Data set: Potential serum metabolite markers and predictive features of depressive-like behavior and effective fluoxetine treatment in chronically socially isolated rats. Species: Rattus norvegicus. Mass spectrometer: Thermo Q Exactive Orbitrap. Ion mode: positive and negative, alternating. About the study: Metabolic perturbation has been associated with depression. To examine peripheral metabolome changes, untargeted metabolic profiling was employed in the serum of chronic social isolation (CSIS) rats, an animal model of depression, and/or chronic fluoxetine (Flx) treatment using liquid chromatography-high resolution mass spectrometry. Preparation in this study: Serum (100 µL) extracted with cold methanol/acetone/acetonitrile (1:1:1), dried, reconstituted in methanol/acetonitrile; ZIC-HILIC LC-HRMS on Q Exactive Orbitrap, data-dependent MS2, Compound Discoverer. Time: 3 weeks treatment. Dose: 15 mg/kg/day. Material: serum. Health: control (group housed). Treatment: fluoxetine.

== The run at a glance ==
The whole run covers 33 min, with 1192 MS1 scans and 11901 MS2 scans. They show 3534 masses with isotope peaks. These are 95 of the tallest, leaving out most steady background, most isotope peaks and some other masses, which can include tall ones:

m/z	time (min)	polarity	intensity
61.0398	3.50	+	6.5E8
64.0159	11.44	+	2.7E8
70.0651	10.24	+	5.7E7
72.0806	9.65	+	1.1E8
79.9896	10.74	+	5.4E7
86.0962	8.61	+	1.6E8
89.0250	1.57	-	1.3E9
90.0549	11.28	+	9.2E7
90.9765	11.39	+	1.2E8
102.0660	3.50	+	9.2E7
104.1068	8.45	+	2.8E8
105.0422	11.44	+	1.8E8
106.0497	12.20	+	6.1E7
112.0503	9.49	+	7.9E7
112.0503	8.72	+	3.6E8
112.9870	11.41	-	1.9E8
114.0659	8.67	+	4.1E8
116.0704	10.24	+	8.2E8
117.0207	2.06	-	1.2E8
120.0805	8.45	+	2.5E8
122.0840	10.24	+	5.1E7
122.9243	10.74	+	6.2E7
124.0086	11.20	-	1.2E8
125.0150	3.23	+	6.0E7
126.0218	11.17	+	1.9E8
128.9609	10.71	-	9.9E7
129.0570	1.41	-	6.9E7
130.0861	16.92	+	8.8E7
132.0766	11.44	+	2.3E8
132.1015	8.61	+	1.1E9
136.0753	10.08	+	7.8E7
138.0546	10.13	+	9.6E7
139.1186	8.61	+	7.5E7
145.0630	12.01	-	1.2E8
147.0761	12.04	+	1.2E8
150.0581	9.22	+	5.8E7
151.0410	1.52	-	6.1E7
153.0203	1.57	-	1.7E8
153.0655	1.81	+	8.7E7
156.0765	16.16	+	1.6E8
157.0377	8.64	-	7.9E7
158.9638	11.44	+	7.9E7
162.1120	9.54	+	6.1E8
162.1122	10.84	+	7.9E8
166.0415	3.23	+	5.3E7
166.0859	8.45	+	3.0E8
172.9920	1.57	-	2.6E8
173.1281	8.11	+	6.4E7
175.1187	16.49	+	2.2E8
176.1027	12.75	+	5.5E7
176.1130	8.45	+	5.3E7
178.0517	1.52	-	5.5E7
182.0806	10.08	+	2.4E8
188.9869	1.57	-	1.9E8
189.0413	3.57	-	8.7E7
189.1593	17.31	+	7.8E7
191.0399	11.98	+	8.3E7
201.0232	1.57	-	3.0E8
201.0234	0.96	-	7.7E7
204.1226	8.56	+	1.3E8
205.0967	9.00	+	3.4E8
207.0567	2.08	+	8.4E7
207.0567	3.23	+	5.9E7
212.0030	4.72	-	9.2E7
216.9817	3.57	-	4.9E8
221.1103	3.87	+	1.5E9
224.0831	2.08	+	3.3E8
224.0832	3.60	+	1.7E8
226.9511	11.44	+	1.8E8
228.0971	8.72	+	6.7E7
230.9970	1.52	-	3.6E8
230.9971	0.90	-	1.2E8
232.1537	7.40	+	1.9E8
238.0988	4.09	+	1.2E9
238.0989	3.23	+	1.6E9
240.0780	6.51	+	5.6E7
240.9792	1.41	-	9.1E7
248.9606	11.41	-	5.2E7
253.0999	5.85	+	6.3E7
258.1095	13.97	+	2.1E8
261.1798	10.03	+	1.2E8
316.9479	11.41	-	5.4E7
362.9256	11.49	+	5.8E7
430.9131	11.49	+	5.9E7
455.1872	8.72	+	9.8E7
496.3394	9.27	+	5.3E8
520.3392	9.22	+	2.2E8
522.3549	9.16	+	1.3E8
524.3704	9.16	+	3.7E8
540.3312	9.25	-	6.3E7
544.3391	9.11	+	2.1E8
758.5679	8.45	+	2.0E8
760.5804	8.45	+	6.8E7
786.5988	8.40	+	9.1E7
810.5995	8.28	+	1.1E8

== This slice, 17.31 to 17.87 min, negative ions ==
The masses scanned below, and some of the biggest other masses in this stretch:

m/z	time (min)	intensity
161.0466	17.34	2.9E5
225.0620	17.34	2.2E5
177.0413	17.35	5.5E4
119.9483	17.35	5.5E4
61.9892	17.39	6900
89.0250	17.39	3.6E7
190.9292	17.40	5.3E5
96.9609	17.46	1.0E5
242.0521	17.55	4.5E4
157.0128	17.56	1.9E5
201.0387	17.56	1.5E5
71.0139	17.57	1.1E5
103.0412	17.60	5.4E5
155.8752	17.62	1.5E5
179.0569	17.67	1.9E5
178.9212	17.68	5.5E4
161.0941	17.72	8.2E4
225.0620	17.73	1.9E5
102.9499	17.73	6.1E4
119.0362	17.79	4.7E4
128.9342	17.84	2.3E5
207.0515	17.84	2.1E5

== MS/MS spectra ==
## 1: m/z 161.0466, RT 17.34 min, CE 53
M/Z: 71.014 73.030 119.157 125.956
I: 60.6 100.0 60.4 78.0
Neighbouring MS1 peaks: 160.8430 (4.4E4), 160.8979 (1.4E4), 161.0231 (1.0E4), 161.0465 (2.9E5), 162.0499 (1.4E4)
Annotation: Ion formula probably C7H5N4O-. This ion alone may not settle the call. Much of the strong signal is not assigned to this ion.

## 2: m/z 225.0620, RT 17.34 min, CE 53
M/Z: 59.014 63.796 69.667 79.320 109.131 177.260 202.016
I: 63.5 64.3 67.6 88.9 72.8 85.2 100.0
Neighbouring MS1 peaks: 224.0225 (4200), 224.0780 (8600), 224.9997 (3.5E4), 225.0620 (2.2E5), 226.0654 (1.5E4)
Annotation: Ion formula probably C8H9N4O4-. This ion alone may not settle the call. Much of the strong signal is not assigned to this ion.

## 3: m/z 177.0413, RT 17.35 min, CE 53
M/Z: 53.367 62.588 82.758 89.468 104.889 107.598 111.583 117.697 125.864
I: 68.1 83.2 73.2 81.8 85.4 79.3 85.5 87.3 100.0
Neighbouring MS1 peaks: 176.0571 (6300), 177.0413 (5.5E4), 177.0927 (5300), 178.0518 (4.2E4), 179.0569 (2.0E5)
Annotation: Ion formula probably C7H5N4O2-. This ion alone may not settle the call. Much of the strong signal is not assigned to this ion.

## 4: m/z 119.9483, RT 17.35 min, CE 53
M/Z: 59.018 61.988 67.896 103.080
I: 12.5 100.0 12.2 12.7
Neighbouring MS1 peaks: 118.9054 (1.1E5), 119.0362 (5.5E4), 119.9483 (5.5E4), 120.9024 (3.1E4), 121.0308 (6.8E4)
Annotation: Likely inorganic or metal-containing ion.

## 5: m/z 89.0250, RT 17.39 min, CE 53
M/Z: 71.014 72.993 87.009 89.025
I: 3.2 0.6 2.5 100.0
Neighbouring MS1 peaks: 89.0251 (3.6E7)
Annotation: Ion C3H5O3-, likely [M-H]- of C3H6O3; structure open.
Ranked candidates for C3H6O3 [M-H]-:
- Lactic acid, CC(O)C(=O)O: 0.17
- 1,1-dihydroxypropan-2-one, CC(=O)C(O)O: 0.08
- Dihydroxyacetone, O=C(CO)CO: 0.06
- prop-2-ene-1,1,2-triol, C=C(O)C(O)O: 0.05
- 3,3-dihydroxypropanal, O=CCC(O)O: 0.04
- other: 0.60
Annotated peaks:
- m/z 89.025 C3H5O3- (precursor)
- m/z 72.993 C2HO3- (loss of CH4)
- m/z 71.014 C3H3O2- (loss of H2O)

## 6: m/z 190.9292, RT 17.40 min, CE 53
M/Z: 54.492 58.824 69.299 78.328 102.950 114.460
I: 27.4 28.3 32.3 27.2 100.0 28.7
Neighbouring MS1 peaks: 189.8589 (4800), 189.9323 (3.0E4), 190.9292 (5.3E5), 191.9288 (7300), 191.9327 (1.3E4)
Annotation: Likely inorganic or metal-containing ion. This scan alone may not settle the call.

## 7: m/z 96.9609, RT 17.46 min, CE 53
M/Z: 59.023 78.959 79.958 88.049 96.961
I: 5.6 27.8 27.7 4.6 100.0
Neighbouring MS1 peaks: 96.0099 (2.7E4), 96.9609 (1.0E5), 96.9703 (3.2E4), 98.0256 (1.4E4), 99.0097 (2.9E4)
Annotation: Likely inorganic or metal-containing ion.

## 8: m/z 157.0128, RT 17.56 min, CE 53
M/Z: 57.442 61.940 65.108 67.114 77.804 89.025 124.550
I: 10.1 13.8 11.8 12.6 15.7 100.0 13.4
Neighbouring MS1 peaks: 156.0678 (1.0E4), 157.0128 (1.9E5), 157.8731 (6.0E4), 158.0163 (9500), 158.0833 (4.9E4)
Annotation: Ion formula probably C5H2N4NaO-. This ion alone may not settle the call. Much of the strong signal is not assigned to this ion.

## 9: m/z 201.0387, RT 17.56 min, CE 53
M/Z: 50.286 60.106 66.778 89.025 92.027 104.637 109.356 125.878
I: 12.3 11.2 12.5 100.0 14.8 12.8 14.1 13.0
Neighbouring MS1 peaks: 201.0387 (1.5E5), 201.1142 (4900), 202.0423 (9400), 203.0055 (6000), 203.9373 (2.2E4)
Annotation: Ion formula probably C7H6N4NaO2-. This ion alone may not settle the call.

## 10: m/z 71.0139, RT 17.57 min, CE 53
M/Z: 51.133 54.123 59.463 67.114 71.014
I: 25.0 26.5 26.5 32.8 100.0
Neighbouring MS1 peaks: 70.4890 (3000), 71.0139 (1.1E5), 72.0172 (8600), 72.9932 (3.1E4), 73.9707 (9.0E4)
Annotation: Ion formula probably C3H3O2-. May be an in-source fragment. Much of the strong signal is not assigned to this ion.

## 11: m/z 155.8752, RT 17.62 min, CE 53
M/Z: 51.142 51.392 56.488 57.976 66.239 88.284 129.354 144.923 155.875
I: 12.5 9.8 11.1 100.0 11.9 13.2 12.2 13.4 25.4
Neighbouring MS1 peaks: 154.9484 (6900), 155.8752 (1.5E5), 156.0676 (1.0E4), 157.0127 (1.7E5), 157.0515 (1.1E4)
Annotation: Likely inorganic or metal-containing ion. This scan alone may not settle the call.

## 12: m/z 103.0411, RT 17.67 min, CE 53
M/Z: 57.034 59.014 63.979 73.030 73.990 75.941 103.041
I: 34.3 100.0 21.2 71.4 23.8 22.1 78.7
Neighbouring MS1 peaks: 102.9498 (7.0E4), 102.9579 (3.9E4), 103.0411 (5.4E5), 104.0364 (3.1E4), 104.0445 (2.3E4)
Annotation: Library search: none. No formula scored well.

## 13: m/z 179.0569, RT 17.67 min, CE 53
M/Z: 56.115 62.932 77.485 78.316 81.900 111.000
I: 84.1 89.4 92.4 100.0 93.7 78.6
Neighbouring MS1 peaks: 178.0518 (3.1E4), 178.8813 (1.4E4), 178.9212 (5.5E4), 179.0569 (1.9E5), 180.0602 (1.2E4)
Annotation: Ion formula probably C7H7N4O2-. This scan alone may not settle the call. Much of the strong signal is not assigned to this ion.

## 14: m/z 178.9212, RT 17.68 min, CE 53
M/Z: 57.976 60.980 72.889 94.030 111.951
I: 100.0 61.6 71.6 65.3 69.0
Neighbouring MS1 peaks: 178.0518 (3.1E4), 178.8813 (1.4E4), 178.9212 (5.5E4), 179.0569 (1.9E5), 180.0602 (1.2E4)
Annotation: Likely inorganic or metal-containing ion. The spectrum may be mixed.

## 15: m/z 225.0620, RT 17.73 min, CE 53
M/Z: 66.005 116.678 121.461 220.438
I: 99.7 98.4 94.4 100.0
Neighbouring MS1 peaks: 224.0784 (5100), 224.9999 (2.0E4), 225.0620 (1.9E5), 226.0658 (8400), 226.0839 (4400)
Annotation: Ion formula probably C8H9N4O4-. This ion alone may not settle the call. Much of the strong signal is not assigned to this ion.

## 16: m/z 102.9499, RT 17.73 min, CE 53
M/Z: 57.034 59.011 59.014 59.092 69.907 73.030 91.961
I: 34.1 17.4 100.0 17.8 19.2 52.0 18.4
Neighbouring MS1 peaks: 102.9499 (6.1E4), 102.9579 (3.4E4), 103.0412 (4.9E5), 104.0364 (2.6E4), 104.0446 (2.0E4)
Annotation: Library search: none. No formula scored well. The spectrum may be mixed.

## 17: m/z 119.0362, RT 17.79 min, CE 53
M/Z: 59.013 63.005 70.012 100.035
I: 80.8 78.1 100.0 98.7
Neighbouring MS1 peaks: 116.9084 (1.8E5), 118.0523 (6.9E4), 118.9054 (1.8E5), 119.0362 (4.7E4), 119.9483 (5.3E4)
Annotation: Ion formula probably C5H3N4-. Much of the strong signal is not assigned to this ion. The spectrum may be mixed.

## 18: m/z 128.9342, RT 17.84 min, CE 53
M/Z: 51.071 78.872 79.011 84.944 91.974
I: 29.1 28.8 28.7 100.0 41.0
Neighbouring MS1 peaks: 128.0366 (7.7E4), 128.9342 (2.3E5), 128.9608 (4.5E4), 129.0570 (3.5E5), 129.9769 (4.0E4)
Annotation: Likely inorganic or metal-containing ion. The spectrum may be mixed.

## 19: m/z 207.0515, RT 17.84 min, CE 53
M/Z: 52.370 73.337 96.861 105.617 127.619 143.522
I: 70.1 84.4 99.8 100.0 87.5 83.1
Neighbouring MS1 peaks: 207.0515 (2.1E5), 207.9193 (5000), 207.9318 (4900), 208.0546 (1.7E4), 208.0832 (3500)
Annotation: Ion formula probably C7H11O7-. This scan alone may not settle the call. Much of the strong signal is not assigned to this ion.

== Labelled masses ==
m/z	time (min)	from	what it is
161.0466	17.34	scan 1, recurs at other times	tentatively C7H5N4O- (the spectrum may be mixed) (perhaps background, or a peak's tail)
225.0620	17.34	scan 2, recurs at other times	tentatively C8H9N4O4- (the spectrum may be mixed) (perhaps background, or a peak's tail)
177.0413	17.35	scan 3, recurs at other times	tentatively C7H5N4O2- (the spectrum may be mixed) (perhaps background, or a peak's tail)
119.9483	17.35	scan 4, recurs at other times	probably an inorganic or metal-containing ion (perhaps background, or a peak's tail)
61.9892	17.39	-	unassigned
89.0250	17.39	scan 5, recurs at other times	probably C3H6O3 [M-H]- (perhaps background, or a peak's tail)
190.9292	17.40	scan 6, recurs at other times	probably an inorganic or metal-containing ion (perhaps background, or a peak's tail)
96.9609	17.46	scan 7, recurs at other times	probably an inorganic or metal-containing ion (perhaps background, or a peak's tail)
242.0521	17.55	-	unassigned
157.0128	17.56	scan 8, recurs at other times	tentatively C5H2N4NaO- (the spectrum may be mixed) (perhaps background, or a peak's tail)
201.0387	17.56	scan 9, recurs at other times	tentatively C7H6N4NaO2- (perhaps background, or a peak's tail)
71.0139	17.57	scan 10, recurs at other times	tentatively C3H3O2- (the spectrum may be mixed) (perhaps background, or a peak's tail)
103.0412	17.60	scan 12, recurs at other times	unassigned (perhaps background, or a peak's tail)
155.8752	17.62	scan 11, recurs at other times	probably an inorganic or metal-containing ion (perhaps background, or a peak's tail)
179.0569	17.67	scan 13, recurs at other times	tentatively C7H7N4O2- (the spectrum may be mixed) (perhaps background, or a peak's tail)
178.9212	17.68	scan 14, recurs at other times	probably an inorganic or metal-containing ion (perhaps background, or a peak's tail)
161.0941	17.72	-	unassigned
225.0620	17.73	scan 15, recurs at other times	tentatively C8H9N4O4- (the spectrum may be mixed) (perhaps background, or a peak's tail)
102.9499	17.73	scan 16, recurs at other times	unassigned (perhaps background, or a peak's tail)
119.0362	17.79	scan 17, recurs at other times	tentatively C5H3N4- (the spectrum may be mixed) (perhaps background, or a peak's tail)
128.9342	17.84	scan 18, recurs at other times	probably an inorganic or metal-containing ion (perhaps background, or a peak's tail)
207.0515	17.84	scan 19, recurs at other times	tentatively C7H11O7- (the spectrum may be mixed) (perhaps background, or a peak's tail)